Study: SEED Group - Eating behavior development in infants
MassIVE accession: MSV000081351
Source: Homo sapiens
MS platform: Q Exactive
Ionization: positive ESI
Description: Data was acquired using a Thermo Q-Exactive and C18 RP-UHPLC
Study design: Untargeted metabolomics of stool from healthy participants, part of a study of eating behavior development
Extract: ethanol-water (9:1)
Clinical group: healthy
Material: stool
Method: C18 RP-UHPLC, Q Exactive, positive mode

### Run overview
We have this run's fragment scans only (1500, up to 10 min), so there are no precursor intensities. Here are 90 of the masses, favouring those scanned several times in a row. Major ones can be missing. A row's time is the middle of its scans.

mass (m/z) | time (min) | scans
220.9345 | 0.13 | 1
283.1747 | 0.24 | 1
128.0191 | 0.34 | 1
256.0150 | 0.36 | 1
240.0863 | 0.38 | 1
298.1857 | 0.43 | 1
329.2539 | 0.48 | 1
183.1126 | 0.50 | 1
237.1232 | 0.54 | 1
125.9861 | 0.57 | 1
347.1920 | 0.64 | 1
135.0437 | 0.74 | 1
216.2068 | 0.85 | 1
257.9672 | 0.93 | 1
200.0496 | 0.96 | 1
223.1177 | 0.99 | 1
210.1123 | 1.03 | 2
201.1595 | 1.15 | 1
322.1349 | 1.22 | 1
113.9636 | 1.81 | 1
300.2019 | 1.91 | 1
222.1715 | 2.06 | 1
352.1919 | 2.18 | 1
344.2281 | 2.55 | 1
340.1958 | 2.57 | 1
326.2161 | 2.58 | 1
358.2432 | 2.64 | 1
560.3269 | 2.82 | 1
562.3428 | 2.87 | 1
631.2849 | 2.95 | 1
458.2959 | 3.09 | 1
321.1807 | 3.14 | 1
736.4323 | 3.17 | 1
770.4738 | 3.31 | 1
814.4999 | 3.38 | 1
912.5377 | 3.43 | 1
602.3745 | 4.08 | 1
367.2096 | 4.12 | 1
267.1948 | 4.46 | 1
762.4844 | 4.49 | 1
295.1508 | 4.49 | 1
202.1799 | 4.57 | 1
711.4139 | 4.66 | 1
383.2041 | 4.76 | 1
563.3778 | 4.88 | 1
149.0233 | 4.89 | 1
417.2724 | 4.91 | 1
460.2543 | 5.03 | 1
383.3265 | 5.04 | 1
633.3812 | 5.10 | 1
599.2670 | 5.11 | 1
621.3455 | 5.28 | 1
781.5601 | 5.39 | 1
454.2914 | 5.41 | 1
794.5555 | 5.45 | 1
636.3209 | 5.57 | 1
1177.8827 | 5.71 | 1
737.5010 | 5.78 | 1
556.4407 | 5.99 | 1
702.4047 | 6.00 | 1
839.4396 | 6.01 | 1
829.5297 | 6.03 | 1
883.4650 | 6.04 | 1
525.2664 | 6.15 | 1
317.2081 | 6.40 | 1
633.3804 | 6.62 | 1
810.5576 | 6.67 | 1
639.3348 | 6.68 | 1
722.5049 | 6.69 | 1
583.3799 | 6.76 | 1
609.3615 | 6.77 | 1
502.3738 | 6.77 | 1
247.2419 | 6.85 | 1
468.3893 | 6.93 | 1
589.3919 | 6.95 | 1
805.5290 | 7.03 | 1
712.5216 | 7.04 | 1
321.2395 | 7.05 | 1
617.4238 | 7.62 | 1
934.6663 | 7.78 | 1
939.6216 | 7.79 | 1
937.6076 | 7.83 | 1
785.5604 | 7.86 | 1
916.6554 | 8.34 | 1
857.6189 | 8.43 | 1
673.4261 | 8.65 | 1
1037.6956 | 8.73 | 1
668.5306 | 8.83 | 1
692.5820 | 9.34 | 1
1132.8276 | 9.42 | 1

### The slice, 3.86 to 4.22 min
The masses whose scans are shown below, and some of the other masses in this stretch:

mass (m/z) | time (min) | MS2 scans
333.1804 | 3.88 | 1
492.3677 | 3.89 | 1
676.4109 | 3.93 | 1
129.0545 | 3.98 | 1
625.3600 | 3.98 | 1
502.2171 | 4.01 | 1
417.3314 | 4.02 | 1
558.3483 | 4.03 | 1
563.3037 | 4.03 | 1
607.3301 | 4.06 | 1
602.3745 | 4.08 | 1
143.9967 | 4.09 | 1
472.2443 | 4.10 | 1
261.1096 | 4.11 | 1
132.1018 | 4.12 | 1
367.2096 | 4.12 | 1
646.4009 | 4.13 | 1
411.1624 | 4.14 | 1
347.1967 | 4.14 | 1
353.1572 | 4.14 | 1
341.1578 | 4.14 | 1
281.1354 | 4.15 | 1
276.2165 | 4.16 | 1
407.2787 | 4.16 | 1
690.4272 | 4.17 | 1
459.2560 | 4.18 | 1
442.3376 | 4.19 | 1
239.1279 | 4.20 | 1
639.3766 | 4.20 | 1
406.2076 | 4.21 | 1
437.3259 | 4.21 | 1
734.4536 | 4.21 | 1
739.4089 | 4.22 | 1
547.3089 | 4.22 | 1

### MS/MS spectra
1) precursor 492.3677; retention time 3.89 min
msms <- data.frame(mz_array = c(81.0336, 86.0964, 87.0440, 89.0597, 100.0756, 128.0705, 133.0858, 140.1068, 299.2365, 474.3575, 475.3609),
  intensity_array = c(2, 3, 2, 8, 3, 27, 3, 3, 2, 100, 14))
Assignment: Likely formula C29H49NO5 ([M+H]+, ion C29H50NO5+). Likely class: Steroids and steroid derivatives.
Fragment ions: m/z 128.0705 C6H10NO2+; m/z 474.3575 C29H48NO4+ (H2O lost)

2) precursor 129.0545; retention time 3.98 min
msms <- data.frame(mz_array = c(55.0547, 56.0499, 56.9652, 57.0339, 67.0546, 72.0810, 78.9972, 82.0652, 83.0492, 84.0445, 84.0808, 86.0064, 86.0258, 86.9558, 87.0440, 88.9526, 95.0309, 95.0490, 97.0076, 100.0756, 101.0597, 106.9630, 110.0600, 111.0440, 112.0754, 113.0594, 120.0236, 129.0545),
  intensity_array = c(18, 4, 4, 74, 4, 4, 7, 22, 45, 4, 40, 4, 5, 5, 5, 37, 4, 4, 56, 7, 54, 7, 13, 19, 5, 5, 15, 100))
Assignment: Losses from the precursor: H2O to 111.0440, CO to 101.0597, CH2O2 to 83.0492, C2H2O3 to 55.0547. By mass alone: 87.0440 C4H7O2+, 84.0445 C4H6NO+, 83.0492 C5H7O+, 67.0546 C5H7+, 57.0339 C3H5O+, 55.0547 C4H7+.

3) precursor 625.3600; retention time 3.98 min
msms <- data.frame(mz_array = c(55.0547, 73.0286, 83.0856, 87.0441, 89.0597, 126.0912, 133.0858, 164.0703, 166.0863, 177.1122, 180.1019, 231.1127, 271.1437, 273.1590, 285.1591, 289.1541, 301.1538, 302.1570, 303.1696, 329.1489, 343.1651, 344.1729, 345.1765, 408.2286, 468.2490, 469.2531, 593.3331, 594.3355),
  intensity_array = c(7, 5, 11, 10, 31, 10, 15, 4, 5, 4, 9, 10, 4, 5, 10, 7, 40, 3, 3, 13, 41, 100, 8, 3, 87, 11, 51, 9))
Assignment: Likely formula C34H48N4O7 ([M+H]+, ion C34H49N4O7+). Likely class: Tetrapyrroles and derivatives.
Fragment ions: m/z 55.0547 C4H7+; m/z 73.0286 C3H5O2+; m/z 83.0856 C6H11+; m/z 87.0441 C4H7O2+; m/z 126.0912 C7H12NO+; m/z 164.0703 C9H10NO2+; m/z 166.0863 C9H12NO2+; m/z 180.1019 C10H14NO2+; m/z 231.1127 C13H15N2O2+; m/z 273.1590 C16H21N2O2+; m/z 285.1591 C17H21N2O2+; m/z 289.1541 C16H21N2O3+; m/z 301.1538 C17H21N2O3+; m/z 329.1489 C18H21N2O4+; m/z 343.1651 C19H23N2O4+; m/z 344.1729 C19H24N2O4+•; m/z 468.2490 C26H34N3O5+ (C8H15NO2 lost); m/z 593.3331 C33H45N4O6+ (CH4O lost)

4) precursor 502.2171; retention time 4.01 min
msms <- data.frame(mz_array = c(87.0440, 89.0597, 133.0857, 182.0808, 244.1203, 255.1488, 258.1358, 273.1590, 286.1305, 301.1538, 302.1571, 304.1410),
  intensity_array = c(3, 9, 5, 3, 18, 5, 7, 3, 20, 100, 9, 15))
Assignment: Ranked ion formulas (unconfirmed): C25H32N3O8+ 0.08. By mass alone: 89.0597 C4H9O2+.

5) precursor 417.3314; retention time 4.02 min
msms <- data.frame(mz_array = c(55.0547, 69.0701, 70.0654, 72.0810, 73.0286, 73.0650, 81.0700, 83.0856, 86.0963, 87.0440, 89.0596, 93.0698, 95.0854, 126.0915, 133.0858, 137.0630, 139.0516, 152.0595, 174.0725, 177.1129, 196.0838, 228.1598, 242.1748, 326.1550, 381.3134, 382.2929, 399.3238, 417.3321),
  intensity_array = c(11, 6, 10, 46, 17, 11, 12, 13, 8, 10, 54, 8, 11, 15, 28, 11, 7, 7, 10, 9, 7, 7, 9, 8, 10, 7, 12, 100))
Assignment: Likely formula C22H44N2O5 ([M+H]+, ion C22H45N2O5+).
Fragment ions: m/z 55.0547 C4H7+; m/z 69.0701 C5H9+; m/z 70.0654 C4H8N+; m/z 72.0810 C4H10N+; m/z 73.0286 C3H5O2+; m/z 73.0650 C4H9O+; m/z 81.0700 C6H9+; m/z 83.0856 C6H11+; m/z 86.0963 C5H12N+; m/z 87.0440 C4H7O2+; m/z 93.0698 C7H9+; m/z 95.0854 C7H11+; m/z 126.0915 C7H12NO+; m/z 228.1598 C12H22NO3+ (C10H23NO2 lost); m/z 242.1748 C13H24NO3+ (C9H21NO2 lost); m/z 382.2929 C22H40NO4+ (H2O + NH3 lost); m/z 399.3238 C22H43N2O4+ (H2O lost); m/z 417.3321 C22H45N2O5+ precursor

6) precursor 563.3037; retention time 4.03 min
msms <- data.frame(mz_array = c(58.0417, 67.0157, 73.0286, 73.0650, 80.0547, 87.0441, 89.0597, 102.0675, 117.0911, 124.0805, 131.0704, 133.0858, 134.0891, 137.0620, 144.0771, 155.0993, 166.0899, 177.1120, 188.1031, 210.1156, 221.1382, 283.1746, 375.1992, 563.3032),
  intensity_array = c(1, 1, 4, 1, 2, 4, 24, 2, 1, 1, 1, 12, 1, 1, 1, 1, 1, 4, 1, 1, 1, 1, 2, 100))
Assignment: Likely formula C25H48O12 ([M+Na]+, ion C25H48NaO12+). This ion alone may not settle the call.
Fragment ions: m/z 67.0157 C2H4NaO+; m/z 73.0286 C3H5O2+; m/z 73.0650 C4H9O+; m/z 87.0441 C4H7O2+; m/z 89.0597 C4H9O2+; m/z 177.1120 C8H17O4+; m/z 563.3032 C25H48NaO12+ precursor

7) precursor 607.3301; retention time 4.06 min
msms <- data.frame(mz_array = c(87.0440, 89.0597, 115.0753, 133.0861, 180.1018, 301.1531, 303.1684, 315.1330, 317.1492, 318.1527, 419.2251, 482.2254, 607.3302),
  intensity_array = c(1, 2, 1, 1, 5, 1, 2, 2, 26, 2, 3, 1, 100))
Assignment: Tentative composition C29H51O13+. This scan alone may not settle the call.

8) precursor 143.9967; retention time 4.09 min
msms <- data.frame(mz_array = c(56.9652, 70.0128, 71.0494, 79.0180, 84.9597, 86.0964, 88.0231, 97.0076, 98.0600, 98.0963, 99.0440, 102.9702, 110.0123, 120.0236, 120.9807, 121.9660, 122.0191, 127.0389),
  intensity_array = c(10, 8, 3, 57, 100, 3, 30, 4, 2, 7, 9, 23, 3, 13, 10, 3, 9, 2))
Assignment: Reads as inorganic or metal-containing ion. This scan alone may not settle the call.

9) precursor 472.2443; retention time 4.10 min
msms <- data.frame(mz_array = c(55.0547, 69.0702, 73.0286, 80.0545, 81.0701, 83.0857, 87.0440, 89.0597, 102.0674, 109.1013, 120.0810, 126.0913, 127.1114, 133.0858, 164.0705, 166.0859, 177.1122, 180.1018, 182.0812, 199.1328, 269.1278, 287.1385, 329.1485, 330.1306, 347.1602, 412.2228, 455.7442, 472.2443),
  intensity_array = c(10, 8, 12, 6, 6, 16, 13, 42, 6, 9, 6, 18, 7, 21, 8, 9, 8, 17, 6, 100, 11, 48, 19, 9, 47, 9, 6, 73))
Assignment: Likely formula C25H33N3O6 ([M+H]+, ion C25H34N3O6+). Likely class: Tetrapyrroles and derivatives. This scan alone may not settle the call.
Fragment ions: m/z 55.0547 C4H7+; m/z 69.0702 C5H9+; m/z 73.0286 C3H5O2+; m/z 81.0701 C6H9+; m/z 83.0857 C6H11+; m/z 87.0440 C4H7O2+; m/z 109.1013 C8H13+; m/z 120.0810 C8H10N+; m/z 126.0913 C7H12NO+; m/z 127.1114 C8H15O+; m/z 164.0705 C9H10NO2+; m/z 166.0859 C9H12NO2+; m/z 180.1018 C10H14NO2+; m/z 182.0812 C9H12NO3+; m/z 199.1328 C11H19O3+; m/z 269.1278 C16H17N2O2+; m/z 287.1385 C16H19N2O3+ (C9H15NO3 lost); m/z 329.1485 C18H21N2O4+ (C7H13NO2 lost); m/z 347.1602 C18H23N2O5+ (C7H11NO lost); m/z 412.2228 C23H30N3O4+ (C2H4O2 lost); m/z 472.2443 C25H34N3O6+ precursor

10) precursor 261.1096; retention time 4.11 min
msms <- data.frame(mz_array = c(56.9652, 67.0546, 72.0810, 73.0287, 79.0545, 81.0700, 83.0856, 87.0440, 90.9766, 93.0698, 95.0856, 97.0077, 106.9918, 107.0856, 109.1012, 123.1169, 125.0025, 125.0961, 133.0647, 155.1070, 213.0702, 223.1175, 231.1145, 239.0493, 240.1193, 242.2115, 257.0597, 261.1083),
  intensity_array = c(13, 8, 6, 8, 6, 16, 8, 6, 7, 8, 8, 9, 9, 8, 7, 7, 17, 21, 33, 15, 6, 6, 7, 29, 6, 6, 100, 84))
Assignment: Tentative composition C13H18NaO4+. This ion alone may not settle the call.

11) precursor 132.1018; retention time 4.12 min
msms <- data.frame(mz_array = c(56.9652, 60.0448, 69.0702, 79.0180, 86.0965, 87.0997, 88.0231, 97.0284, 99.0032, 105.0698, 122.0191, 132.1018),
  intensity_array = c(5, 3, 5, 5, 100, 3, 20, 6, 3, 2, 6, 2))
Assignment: [M+H]+ of C6H13NO2; a weak lead is Leucine, CC(C)CC(N)C(=O)O or something close to it. Likely class: Carboxylic acids and derivatives.
Fragment ions: m/z 69.0702 C5H9+ (CH5NO2 lost); m/z 86.0965 C5H12N+ (CH2O2 lost); m/z 132.1018 C6H14NO2+ precursor

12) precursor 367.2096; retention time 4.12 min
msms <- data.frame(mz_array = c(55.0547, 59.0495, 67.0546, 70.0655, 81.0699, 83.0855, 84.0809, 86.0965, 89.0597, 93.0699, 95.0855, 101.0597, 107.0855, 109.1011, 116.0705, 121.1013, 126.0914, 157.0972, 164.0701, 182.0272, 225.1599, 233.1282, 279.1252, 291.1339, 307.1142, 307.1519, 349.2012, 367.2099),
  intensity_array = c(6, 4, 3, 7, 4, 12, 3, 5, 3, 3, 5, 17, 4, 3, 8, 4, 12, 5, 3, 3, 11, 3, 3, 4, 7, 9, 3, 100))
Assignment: Ranked ion formulas (unconfirmed): C16H27N6O4+ 0.26. By mass alone: 157.0972 C7H13N2O2+, 126.0914 C7H12NO+, 121.1013 C9H13+, 116.0705 C5H10NO2+, 109.1011 C8H13+, 107.0855 C8H11+, 95.0855 C7H11+, 93.0699 C7H9+, 89.0597 C4H9O2+, 86.0965 C5H12N+, 84.0809 C5H10N+, 83.0855 C6H11+, 81.0699 C6H9+, 70.0655 C4H8N+, 67.0546 C5H7+, 59.0495 C3H7O+, 55.0547 C4H7+.

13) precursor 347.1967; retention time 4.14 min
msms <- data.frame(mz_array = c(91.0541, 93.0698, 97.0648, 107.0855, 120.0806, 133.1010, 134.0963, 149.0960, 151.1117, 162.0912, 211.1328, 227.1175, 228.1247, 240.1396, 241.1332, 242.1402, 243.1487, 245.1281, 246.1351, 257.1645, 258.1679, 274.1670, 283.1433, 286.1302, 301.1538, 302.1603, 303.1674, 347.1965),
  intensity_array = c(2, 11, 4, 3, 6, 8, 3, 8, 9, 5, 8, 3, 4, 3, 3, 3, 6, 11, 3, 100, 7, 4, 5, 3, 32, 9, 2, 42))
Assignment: Likely formula C19H26N2O4 ([M+H]+, ion C19H27N2O4+).
Fragment ions: m/z 93.0698 C7H9+; m/z 120.0806 C8H10N+; m/z 149.0960 C10H13O+ (C9H14N2O3 lost); m/z 151.1117 C10H15O+ (C9H12N2O3 lost); m/z 162.0912 C10H12NO+ (C9H15NO3 lost); m/z 211.1328 C12H19O3+ (C7H8N2O lost); m/z 243.1487 C15H19N2O+ (C4H8O3 lost); m/z 245.1281 C14H17N2O2+ (C5H10O2 lost); m/z 257.1645 C16H21N2O+ (C3H6O3 lost); m/z 283.1433 C17H19N2O2+; m/z 301.1538 C17H21N2O3+ (C2H6O lost); m/z 347.1965 C19H27N2O4+ precursor

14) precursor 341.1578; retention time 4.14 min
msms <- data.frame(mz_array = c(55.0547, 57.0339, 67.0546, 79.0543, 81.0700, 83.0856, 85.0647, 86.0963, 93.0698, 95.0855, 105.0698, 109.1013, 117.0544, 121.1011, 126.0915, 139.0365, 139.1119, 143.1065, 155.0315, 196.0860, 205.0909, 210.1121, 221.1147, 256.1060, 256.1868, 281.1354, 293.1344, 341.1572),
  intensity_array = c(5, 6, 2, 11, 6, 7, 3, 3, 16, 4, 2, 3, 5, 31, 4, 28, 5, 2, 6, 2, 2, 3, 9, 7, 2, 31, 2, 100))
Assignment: Likely formula C15H26O7 ([M+Na]+, ion C15H26NaO7+).
Fragment ions: m/z 55.0547 C4H7+; m/z 57.0339 C3H5O+; m/z 67.0546 C5H7+; m/z 79.0543 C6H7+; m/z 81.0700 C6H9+; m/z 83.0856 C6H11+; m/z 85.0647 C5H9O+; m/z 93.0698 C7H9+; m/z 95.0855 C7H11+; m/z 105.0698 C8H9+; m/z 109.1013 C8H13+; m/z 117.0544 C5H9O3+; m/z 121.1011 C9H13+; m/z 139.0365 C5H8NaO3+; m/z 139.1119 C9H15O+; m/z 143.1065 C8H15O2+ (C7H11NaO5 lost); m/z 155.0315 C5H8NaO4+ (C10H18O3 lost); m/z 221.1147 C11H18NaO3+ (C4H8O4 lost); m/z 281.1354 C13H22NaO5+ (C2H4O2 lost); m/z 293.1344 C14H22NaO5+ (CH4O2 lost); m/z 341.1572 C15H26NaO7+ precursor

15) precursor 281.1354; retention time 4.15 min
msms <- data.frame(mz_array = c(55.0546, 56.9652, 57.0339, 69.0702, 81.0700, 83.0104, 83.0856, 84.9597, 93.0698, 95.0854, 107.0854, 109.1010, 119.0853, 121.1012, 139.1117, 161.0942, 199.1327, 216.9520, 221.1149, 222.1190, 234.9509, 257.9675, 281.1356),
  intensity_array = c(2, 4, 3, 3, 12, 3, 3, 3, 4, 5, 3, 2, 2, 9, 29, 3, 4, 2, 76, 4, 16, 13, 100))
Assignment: Reads as metal adduct ion.

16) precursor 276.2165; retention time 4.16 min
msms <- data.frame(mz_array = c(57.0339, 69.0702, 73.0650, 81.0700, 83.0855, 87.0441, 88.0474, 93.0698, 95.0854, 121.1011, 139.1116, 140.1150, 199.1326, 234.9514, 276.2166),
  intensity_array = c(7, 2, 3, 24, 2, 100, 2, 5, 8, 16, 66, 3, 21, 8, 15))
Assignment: Tentative composition C14H30NO4+. This ion alone may not settle the call.
Fragment ions: m/z 57.0339 C3H5O+; m/z 81.0700 C6H9+; m/z 87.0441 C4H7O2+ (C10H23NO2 lost); m/z 93.0698 C7H9+; m/z 95.0854 C7H11+; m/z 121.1011 C9H13+; m/z 139.1116 C9H15O+; m/z 199.1326 C11H19O3+; m/z 276.2166 C14H30NO4+ precursor

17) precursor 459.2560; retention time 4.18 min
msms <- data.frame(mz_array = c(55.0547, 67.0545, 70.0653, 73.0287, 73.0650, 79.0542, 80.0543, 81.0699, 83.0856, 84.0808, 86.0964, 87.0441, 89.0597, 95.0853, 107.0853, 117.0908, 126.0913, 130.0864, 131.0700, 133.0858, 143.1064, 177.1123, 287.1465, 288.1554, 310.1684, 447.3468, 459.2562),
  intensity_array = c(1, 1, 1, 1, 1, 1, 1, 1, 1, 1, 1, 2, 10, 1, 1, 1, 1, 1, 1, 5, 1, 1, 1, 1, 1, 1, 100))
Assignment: By mass alone: 130.0864 C6H12NO2+, 107.0853 C8H11+, 95.0853 C7H11+, 89.0597 C4H9O2+, 87.0441 C4H7O2+, 86.0964 C5H12N+, 84.0808 C5H10N+, 83.0856 C6H11+, 81.0699 C6H9+, 79.0542 C6H7+, 73.0650 C4H9O+, 73.0287 C3H5O2+, 70.0653 C4H8N+, 67.0545 C5H7+, 55.0547 C4H7+.

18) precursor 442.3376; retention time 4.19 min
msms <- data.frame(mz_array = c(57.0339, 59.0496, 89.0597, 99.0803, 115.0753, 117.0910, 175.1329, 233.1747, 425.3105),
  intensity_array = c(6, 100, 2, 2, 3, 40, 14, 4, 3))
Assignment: Likely PPG (7), CC(O)COC(C)COC(C)COC(C)COC(C)COC(C)COC(C)CO (C21H44O8, [M+NH4]+).
Possible structures for C21H44O8 [M+NH4]+ (probability): PPG (7), CC(O)COC(C)COC(C)COC(C)COC(C)COC(C)COC(C)CO: 86%; CC(O)COCC(C)OCC(C)OCC(C)OCC(C)OCC(C)OCC(C)O: 3%; none of these: 11%
Fragment ions: m/z 57.0339 C3H5O+; m/z 59.0496 C3H7O+; m/z 117.0910 C6H13O2+; m/z 175.1329 C9H19O3+

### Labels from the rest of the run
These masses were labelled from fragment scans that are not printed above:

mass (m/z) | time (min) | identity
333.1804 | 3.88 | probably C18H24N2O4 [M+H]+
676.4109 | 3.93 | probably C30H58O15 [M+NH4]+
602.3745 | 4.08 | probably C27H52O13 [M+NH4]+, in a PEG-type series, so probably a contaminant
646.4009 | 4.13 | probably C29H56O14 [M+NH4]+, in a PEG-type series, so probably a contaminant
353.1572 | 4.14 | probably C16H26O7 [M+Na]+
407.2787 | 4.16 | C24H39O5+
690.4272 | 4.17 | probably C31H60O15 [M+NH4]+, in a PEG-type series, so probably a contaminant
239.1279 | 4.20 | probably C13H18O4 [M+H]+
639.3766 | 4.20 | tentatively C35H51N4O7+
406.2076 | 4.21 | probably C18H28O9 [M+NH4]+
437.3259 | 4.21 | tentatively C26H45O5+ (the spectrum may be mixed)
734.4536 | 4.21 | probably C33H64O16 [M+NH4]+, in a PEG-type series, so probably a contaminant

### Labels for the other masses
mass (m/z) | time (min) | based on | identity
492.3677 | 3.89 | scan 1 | probably C29H49NO5 [M+H]+
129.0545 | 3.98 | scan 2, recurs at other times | unknown (perhaps background, or a peak's tail)
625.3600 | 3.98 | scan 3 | probably C34H48N4O7 [M+H]+
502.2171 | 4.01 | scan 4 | unknown
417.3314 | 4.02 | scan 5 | probably C22H44N2O5 [M+H]+
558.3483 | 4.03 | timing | probably [M+NH4]+ of the molecule that gives 563.3037 (C25H48O12)
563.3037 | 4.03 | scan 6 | probably C25H48O12 [M+Na]+
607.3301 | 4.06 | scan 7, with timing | tentatively C29H51O13+, though it may just be [M+Na]+ of the molecule that gives 602.3745 (C27H52O13)
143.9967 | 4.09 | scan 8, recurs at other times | probably an inorganic or metal-containing ion (perhaps background, or a peak's tail)
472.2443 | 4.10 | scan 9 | probably C25H33N3O6 [M+H]+
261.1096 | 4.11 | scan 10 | tentatively C13H18NaO4+
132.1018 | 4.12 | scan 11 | tentatively Leucine or an isomer, C6H13NO2 [M+H]+
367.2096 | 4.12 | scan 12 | unknown
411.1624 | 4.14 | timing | probably [M+Na]+ of the molecule that gives 406.2076 (C18H28O9)
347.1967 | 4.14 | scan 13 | probably C19H26N2O4 [M+H]+
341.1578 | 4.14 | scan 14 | probably C15H26O7 [M+Na]+
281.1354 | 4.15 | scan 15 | probably a metal adduct ion
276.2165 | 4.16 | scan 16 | tentatively C14H30NO4+
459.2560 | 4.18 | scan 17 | unknown
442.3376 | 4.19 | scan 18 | likely PPG (7), C21H44O8 [M+NH4]+, usually a lab contaminant
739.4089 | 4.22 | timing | probably [M+Na]+ of the molecule that gives 734.4536 (C33H64O16), in a PEG-type series, so probably a contaminant
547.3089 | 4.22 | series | probably an ethoxylated polymer, in a series with steps of C2H4O

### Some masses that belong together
- At 4.03 min, 2 masses probably come from one molecule, C25H48O12: 563.3037 [M+Na]+ and 558.3483 [M+NH4]+.
- At 4.21 min, 2 masses probably come from one molecule, C18H28O9: 406.2076 [M+NH4]+ and 411.1624 [M+Na]+.
- At 4.21 min, 2 masses probably come from one molecule, C33H64O16, in a PEG-type series, so probably a contaminant: 734.4536 [M+NH4]+ and 739.4089 [M+Na]+.